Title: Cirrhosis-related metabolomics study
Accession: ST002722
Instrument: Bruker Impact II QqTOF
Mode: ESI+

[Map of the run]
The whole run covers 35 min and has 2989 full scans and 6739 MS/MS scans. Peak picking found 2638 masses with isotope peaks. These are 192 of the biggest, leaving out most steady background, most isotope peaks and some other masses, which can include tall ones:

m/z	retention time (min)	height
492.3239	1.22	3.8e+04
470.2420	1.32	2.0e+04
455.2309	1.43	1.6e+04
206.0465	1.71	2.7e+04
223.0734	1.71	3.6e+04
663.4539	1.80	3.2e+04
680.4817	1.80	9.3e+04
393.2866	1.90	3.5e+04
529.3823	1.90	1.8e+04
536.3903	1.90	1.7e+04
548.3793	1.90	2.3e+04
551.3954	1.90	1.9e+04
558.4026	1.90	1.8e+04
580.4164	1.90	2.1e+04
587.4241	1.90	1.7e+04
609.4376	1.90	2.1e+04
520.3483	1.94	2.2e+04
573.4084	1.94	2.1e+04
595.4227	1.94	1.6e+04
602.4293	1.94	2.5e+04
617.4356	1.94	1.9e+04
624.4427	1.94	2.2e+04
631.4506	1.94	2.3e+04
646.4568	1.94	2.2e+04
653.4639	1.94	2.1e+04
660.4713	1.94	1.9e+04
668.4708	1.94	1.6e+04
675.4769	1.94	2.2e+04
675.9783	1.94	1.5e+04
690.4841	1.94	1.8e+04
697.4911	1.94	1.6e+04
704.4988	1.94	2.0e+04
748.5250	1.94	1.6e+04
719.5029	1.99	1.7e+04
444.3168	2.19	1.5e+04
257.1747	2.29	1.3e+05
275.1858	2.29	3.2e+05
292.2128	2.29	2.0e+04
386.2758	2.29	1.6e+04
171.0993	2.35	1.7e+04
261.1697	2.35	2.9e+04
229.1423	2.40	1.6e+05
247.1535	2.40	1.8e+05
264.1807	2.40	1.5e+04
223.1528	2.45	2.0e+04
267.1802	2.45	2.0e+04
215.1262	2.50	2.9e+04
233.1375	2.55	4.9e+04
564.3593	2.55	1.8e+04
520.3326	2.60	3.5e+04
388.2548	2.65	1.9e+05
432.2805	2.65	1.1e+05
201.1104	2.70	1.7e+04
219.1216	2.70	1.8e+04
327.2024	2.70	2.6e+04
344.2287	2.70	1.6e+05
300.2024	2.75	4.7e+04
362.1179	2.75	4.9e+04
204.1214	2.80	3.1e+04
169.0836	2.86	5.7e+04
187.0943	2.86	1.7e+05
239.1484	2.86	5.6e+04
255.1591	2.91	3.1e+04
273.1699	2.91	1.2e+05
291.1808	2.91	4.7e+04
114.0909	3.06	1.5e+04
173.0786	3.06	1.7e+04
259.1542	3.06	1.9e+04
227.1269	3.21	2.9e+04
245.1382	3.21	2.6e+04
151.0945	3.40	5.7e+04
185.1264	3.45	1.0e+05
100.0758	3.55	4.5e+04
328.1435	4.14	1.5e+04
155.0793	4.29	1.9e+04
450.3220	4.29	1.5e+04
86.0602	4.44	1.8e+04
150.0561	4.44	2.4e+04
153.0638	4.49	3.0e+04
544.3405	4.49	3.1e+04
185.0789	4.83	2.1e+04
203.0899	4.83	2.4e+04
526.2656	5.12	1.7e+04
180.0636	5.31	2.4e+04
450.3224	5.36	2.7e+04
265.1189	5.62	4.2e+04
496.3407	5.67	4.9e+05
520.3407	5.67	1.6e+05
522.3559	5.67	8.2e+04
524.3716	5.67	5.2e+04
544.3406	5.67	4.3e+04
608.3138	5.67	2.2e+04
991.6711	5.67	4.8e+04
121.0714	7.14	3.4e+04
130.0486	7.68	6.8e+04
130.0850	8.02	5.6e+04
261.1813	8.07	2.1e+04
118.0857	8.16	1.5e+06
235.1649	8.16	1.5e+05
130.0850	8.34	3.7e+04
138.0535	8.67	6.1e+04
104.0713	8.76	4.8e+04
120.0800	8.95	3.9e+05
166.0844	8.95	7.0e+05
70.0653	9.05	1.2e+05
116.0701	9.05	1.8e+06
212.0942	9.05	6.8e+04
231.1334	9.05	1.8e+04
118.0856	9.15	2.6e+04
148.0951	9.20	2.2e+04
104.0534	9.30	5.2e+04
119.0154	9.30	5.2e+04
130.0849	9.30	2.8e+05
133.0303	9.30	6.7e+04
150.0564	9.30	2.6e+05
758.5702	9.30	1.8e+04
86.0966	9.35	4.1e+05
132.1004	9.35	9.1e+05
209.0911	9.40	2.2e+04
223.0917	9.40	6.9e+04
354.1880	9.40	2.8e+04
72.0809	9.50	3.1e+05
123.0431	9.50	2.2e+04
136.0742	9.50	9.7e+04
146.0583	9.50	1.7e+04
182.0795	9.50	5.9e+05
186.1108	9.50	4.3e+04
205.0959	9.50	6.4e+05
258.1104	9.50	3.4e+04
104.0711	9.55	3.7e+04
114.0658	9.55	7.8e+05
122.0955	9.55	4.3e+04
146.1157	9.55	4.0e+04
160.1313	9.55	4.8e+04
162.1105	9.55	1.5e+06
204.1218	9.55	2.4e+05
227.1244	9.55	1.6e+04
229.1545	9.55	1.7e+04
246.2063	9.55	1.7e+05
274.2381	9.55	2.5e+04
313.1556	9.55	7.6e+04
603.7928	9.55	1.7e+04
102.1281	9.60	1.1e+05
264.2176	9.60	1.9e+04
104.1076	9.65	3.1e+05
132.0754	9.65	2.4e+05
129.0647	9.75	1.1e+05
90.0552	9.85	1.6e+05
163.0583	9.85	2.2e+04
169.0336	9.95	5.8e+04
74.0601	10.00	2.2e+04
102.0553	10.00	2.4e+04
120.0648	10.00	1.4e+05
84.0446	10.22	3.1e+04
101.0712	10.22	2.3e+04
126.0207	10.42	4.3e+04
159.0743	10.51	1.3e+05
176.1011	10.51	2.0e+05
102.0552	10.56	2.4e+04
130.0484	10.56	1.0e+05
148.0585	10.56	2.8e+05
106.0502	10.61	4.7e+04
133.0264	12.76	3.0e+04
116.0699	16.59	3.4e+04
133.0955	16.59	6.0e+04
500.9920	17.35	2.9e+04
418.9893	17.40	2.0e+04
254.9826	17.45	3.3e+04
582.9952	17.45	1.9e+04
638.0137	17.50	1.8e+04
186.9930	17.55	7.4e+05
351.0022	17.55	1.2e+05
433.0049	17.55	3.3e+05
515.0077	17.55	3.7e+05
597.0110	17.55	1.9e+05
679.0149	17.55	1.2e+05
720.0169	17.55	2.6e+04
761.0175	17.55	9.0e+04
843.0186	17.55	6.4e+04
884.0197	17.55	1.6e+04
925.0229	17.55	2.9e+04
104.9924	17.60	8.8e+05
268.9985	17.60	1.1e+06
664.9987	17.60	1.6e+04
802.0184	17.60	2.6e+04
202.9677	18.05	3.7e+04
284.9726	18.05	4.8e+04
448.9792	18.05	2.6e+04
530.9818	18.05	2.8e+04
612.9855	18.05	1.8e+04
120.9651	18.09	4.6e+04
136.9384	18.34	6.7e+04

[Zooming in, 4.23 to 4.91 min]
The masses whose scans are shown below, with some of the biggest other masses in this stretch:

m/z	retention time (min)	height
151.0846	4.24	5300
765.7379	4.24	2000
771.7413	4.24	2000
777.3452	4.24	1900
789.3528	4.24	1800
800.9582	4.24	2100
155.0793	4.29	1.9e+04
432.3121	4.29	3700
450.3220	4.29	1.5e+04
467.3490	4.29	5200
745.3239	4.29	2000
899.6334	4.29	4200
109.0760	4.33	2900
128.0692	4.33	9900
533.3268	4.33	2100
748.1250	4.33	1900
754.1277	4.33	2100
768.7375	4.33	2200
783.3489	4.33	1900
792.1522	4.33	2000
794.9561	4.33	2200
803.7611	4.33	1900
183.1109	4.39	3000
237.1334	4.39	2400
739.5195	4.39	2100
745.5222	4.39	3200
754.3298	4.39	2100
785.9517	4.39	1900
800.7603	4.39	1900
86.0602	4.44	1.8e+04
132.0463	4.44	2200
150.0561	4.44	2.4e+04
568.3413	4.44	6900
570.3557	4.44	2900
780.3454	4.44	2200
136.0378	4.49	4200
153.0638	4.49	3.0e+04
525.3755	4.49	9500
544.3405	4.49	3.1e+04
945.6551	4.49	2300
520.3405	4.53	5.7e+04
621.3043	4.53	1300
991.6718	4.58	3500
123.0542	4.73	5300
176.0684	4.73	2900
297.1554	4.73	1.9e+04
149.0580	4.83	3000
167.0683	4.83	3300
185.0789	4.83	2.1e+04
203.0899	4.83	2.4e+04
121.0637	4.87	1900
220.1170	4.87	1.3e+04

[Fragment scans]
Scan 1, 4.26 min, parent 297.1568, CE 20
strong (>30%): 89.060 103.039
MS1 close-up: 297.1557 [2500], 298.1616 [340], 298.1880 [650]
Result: Ion formula C12H25O8+; adduct and structure open. (p = 0.97).
Assigned peaks: 89.060 = C4H9O2+; 103.039 = C4H7O3+

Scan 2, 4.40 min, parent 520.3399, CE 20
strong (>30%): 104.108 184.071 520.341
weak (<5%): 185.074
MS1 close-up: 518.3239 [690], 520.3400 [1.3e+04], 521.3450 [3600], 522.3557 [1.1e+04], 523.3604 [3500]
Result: Ion C26H51NO7P+, likely [M+H]+ of C26H50NO7P; structure open. (p = 0.97). Class: Glycerophospholipids.
Assigned peaks: 104.108 = C5H14NO+; 184.071 = C5H15NO4P+; 520.341 = C26H51NO7P+ precursor

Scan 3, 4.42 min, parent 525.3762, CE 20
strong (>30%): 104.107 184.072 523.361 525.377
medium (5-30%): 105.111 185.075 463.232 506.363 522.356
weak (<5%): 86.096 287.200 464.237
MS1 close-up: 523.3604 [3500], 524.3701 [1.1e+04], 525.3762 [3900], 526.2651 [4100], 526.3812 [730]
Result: Ion formula C26H55NO7P+; adduct and structure open. (p = 0.92) Class: Glycerophospholipids. What was isolated is the M+1 isotope of that ion.

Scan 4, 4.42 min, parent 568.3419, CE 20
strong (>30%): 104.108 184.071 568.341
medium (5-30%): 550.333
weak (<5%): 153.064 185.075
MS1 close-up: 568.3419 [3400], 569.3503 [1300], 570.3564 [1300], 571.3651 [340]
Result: Probably LPC 22:6, C30H50NO7P, as [M+H]+. A better scan would help confirm this. (p = 0.81).
Assigned peaks: 104.108 = C5H14NO+; 184.071 = C5H15NO4P+; 550.333 = C30H49NO6P+ (H2O lost); 568.341 = C30H51NO7P+ precursor

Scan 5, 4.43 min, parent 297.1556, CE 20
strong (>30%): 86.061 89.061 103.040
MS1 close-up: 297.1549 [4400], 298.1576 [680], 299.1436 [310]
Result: Ion formula C12H25O8+; adduct and structure open. A better scan would help confirm this. (p = 0.95).
Assigned peaks: 89.061 = C4H9O2+; 103.040 = C4H7O3+

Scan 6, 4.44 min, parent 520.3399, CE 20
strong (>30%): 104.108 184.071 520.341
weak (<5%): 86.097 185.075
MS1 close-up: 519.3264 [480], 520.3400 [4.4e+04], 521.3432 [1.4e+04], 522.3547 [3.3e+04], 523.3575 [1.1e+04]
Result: Ion C26H51NO7P+, likely [M+H]+ of C26H50NO7P; structure open. (p = 0.97). Class: Glycerophospholipids.
Assigned peaks: 104.108 = C5H14NO+; 184.071 = C5H15NO4P+; 520.341 = C26H51NO7P+ precursor

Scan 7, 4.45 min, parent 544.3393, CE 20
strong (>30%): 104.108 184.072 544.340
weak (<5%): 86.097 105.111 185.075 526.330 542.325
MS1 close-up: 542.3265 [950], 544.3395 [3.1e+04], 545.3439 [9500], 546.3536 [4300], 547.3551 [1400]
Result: [M+H]+ of LPC 20:4, C28H50NO7P. (p = 0.91).
Assigned peaks: 86.097 = C5H12N+; 104.108 = C5H14NO+; 184.072 = C5H15NO4P+; 526.330 = C28H49NO6P+ (H2O lost); 544.340 = C28H51NO7P+ precursor

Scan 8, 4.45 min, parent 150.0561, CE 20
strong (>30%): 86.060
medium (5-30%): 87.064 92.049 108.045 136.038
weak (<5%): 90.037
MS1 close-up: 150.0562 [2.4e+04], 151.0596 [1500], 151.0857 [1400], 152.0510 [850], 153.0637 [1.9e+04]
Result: Ion C5H12NO2S+, likely [M+H]+ of C5H11NO2S; structure open. (p = 0.98).
Assigned peaks: 86.060 = C4H8NO+ (CH4OS lost)

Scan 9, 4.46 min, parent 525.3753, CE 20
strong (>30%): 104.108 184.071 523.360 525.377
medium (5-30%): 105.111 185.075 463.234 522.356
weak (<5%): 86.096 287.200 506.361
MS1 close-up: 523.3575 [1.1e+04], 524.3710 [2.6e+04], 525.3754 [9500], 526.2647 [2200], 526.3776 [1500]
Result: Ion formula C26H55NO7P+; adduct and structure open. What was isolated is the M+1 isotope of that ion. (p = 0.98)

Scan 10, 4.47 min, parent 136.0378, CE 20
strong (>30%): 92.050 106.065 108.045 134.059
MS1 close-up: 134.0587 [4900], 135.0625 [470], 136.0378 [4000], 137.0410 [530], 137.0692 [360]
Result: Tentative composition C7H6NO2+. Some main peaks are unassigned, so the spectrum may be mixed.

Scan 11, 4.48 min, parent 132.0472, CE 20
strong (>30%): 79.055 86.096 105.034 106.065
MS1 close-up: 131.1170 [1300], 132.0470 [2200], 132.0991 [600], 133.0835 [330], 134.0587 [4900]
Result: Tentative composition C5H10NOS+. This ion alone may not settle the call. Some main peaks are unassigned, so the spectrum may be mixed.

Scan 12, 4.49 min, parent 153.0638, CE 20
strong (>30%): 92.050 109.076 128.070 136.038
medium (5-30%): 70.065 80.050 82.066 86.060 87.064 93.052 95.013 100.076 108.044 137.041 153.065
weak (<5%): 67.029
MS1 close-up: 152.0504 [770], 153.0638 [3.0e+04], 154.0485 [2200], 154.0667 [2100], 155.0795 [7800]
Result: Ion C7H9N2O2+, likely [M+H]+ of C7H8N2O2; structure open. (p = 0.89).
Ranked candidates for C7H8N2O2 [M+H]+: N1-Methyl-4-pyridone-3-carboxamide, Cn1ccc(=O)c(C(N)=O)c1 (0.42); 3,5-diaminobenzoic acid, Nc1cc(N)cc(C(=O)O)c1 (0.06); other (0.52)
Assigned peaks: 67.029 = C3H3N2+ (C4H6O2 lost); 70.065 = C4H8N+ (C3HNO2 lost); 80.050 = C5H6N+ (C2H3NO2 lost); 82.066 = C5H8N+ (C2HNO2 lost); 86.060 = C4H8NO+ (C3HNO lost); 92.050 = C6H6N+ (CH3NO2 lost); 95.013 = C5H3O2+ (C2H6N2 lost); 108.044 = C6H6NO+ (CH3NO lost); 109.076 = C6H9N2+ (CO2 lost); 136.038 = C7H6NO2+ (NH3 lost); 153.065 = C7H9N2O2+ precursor

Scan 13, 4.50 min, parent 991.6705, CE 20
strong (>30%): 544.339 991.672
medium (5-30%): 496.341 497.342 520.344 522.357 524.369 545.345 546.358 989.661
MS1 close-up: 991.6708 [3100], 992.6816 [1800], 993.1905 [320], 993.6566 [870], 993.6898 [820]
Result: Ion formula C48H101N2O14P2+; adduct and structure open. This ion alone may not settle the call.

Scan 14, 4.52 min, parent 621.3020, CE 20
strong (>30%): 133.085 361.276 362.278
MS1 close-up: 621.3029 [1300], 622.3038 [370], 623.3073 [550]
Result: Tentative composition C29H50O12P+. This ion alone may not settle the call. (p = 0.68).
Assigned peaks: 133.085 = C6H13O3+; 361.276 = C23H37O3+

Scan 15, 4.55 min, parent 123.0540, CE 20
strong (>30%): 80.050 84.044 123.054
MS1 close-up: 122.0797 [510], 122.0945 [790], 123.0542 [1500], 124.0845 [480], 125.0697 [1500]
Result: Tentative composition C6H7N2O+. A better scan would help confirm this. (p = 0.90).
Ranked candidates for C6H6N2O [M+H]+: Nicotinamide, NC(=O)c1cccnc1 (0.13); Isonicotinamide, NC(=O)c1ccncc1 (0.05); other (0.82)
Assigned peaks: 80.050 = C5H6N+ (HNCO lost); 84.044 = C4H6NO+ (C2HN lost); 123.054 = C6H7N2O+ precursor

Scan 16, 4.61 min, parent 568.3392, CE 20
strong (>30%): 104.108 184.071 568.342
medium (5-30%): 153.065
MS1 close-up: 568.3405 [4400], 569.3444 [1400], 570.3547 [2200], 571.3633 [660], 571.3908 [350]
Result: A weak lead: LPC 22:6, C30H50NO7P, [M+H]+. (p = 0.68).
Assigned peaks: 104.108 = C5H14NO+; 184.071 = C5H15NO4P+; 568.342 = C30H51NO7P+ precursor

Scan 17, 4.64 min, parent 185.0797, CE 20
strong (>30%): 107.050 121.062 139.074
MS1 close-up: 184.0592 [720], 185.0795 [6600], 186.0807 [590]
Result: Ion C9H13O4+, likely [M+H]+ of C9H12O4; structure open. A better scan would help confirm this. (p = 0.79).
Assigned peaks: 107.050 = C7H7O+ (C2H6O3 lost); 139.074 = C8H11O2+ (CH2O2 lost)

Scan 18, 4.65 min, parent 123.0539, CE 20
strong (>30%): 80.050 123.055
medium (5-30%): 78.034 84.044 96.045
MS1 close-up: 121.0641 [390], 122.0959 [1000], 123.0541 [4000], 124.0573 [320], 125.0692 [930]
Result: Ion formula C6H7N2O+; adduct and structure open. (p = 0.92).
Ranked candidates for C6H6N2O [M+H]+: Nicotinamide, NC(=O)c1cccnc1 (0.16); Isonicotinamide, NC(=O)c1ccncc1 (0.06); other (0.78)
Assigned peaks: 78.034 = C5H4N+ (CH3NO lost); 80.050 = C5H6N+ (HNCO lost); 84.044 = C4H6NO+ (C2HN lost); 96.045 = C5H6NO+ (HCN lost); 123.055 = C6H7N2O+ precursor

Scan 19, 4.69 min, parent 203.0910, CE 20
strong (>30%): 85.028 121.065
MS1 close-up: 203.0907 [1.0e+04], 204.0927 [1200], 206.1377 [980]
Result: Ion formula C9H15O5+; adduct and structure open. This ion alone may not settle the call. (p = 0.94).
Assigned peaks: 85.028 = C4H5O2+; 121.065 = C8H9O+

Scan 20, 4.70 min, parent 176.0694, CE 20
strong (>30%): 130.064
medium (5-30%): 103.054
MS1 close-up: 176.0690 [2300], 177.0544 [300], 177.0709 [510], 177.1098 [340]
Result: Likely Indole-3-acetic acid, O=C(O)Cc1c[nH]c2ccccc12 (C10H9NO2, [M+H]+). (p = 0.71). Class: Indoles and derivatives.
Ranked candidates for C10H9NO2 [M+H]+: Indole-3-acetic acid, O=C(O)Cc1c[nH]c2ccccc12 (0.71); other (0.29)
Assigned peaks: 103.054 = C8H7+ (C2H3NO2 lost); 130.064 = C9H8N+ indolylmethyl (quinolinium)

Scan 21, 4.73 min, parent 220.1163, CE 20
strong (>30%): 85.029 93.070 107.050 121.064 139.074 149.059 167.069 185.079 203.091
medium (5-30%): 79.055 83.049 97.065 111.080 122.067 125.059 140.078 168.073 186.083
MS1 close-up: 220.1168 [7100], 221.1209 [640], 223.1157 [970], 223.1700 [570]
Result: Ion C9H18NO5+, likely [M+NH4]+ of C9H14O5; structure open. (p = 0.99).
Assigned peaks: 79.055 = C6H7+; 83.049 = C5H7O+; 85.029 = C4H5O2+; 93.070 = C7H9+; 97.065 = C6H9O+; 107.050 = C7H7O+; 111.080 = C7H11O+; 121.064 = C8H9O+; 125.059 = C7H9O2+; 139.074 = C8H11O2+; 149.059 = C9H9O2+; 167.069 = C9H11O3+ (2 H2O + NH3 lost); 185.079 = C9H13O4+ (H2O + NH3 lost); 203.091 = C9H15O5+ (NH3 lost)

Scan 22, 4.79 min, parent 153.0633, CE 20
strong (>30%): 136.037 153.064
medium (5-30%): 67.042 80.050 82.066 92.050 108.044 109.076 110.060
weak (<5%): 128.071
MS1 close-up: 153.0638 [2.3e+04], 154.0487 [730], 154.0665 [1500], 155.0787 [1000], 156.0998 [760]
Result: Tentatively N1-Methyl-2-pyridone-5-carboxamide, Cn1cc(C(N)=O)ccc1=O (C7H8N2O2, [M+H]+). (p = 0.63).
Ranked candidates for C7H8N2O2 [M+H]+: N1-Methyl-2-pyridone-5-carboxamide, Cn1cc(C(N)=O)ccc1=O (0.63); N1-Methyl-4-pyridone-3-carboxamide, Cn1ccc(=O)c(C(N)=O)c1 (0.06); other (0.31)
Assigned peaks: 80.050 = C5H6N+ (C2H3NO2 lost); 82.066 = C5H8N+ (C2HNO2 lost); 92.050 = C6H6N+ (CH3NO2 lost); 108.044 = C6H6NO+ (CH3NO lost); 109.076 = C6H9N2+ (CO2 lost); 110.060 = C6H8NO+ (HNCO lost); 136.037 = C7H6NO2+ (NH3 lost); 153.064 = C7H9N2O2+ precursor

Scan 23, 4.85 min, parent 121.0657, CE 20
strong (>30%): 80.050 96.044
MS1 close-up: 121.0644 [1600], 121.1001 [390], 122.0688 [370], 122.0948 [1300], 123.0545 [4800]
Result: Appears at about the same time as scan 21, whose fragments include this mass, so it may be a piece formed before the scan. From this scan alone: Tentative composition C8H9O+. Possibly formed in the source. Some main peaks are unassigned, so the spectrum may be mixed.

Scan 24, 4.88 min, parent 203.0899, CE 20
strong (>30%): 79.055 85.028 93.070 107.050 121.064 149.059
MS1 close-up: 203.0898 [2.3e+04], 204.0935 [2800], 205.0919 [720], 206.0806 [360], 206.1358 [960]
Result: Elutes with scan 21, and together they fit one molecule, C9H14O5, as [M+NH4]+ there and [M+H]+ here. So this ion is probably C9H15O5+.
Assigned peaks: 79.055 = C6H7+; 85.028 = C4H5O2+; 93.070 = C7H9+; 107.050 = C7H7O+; 121.064 = C8H9O+; 149.059 = C9H9O2+ (3 H2O lost)

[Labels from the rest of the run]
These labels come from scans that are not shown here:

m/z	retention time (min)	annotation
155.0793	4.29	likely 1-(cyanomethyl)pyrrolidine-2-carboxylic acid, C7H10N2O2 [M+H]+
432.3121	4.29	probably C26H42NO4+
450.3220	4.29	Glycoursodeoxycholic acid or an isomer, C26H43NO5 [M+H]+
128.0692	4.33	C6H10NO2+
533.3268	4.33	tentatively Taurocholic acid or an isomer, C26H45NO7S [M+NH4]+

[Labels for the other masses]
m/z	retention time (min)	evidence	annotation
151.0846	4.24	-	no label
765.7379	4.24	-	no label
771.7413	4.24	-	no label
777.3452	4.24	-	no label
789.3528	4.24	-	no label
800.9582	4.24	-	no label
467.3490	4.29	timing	probably [M+NH4]+ of the molecule that gives 450.3220 (Glycoursodeoxycholic acid or an isomer)
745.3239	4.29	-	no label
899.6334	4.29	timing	probably [2M+H]+ of the molecule that gives 450.3220 (Glycoursodeoxycholic acid or an isomer)
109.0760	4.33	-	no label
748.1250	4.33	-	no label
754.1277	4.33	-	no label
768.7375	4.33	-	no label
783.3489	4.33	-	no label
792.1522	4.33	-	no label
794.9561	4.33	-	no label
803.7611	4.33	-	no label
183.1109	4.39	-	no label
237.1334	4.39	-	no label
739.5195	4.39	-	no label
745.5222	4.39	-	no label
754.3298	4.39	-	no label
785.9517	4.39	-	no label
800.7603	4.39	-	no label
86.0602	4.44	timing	probably an in-source fragment of the molecule that gives 153.0638 (tentatively N1-Methyl-2-pyridone-5-carboxamide)
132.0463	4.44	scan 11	tentatively C5H10NOS+ (the spectrum may be mixed)
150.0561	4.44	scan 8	probably C5H11NO2S [M+H]+
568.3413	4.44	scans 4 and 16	likely LPC 22:6, C30H50NO7P [M+H]+
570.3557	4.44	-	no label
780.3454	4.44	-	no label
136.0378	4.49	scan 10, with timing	probably [M+H-NH3]+ of the molecule that gives 153.0638 (tentatively N1-Methyl-2-pyridone-5-carboxamide)
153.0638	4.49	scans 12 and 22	tentatively N1-Methyl-2-pyridone-5-carboxamide, C7H8N2O2 [M+H]+
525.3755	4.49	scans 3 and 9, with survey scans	probably an isotope peak of 524.3713
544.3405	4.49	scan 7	LPC 20:4, C28H50NO7P [M+H]+
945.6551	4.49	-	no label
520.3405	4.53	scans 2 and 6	probably C26H50NO7P [M+H]+
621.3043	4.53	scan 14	tentatively C29H50O12P+
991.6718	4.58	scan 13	probably C48H101N2O14P2+
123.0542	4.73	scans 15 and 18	tentatively C6H7N2O+
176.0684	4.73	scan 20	likely Indole-3-acetic acid, C10H9NO2 [M+H]+
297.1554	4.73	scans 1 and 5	C12H25O8+
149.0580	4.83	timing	probably an in-source fragment of the molecule that gives 220.1170 (C9H14O5)
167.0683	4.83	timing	probably [M+H-2H2O]+ of the molecule that gives 220.1170 (C9H14O5)
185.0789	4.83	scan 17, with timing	probably [M+H-H2O]+ of the molecule that gives 220.1170 (C9H14O5)
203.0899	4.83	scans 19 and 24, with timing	probably [M+H]+ of the molecule that gives 220.1170 (C9H14O5)
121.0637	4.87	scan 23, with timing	C8H9O+, probably an in-source fragment of the molecule that gives 220.1170 (C9H14O5)
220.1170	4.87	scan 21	probably C9H14O5 [M+NH4]+

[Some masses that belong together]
- At 4.29 min, 3 masses probably come from one molecule, Glycoursodeoxycholic acid or an isomer (C26H43NO5): 450.3220 [M+H]+, 467.3490 [M+NH4]+ and 899.6334 [2M+H]+.
- At 4.49 min, 3 masses probably come from one molecule, tentatively N1-Methyl-2-pyridone-5-carboxamide (C7H8N2O2): 153.0638 [M+H]+, 136.0378 [M+H-NH3]+ and 86.0602 fragment.
- At 4.87 min, 6 masses probably come from one molecule, C9H14O5: 220.1170 [M+NH4]+, 203.0899 [M+H]+, 185.0789 [M+H-H2O]+, 167.0683 [M+H-2H2O]+, 121.0637 fragment and 149.0580 fragment.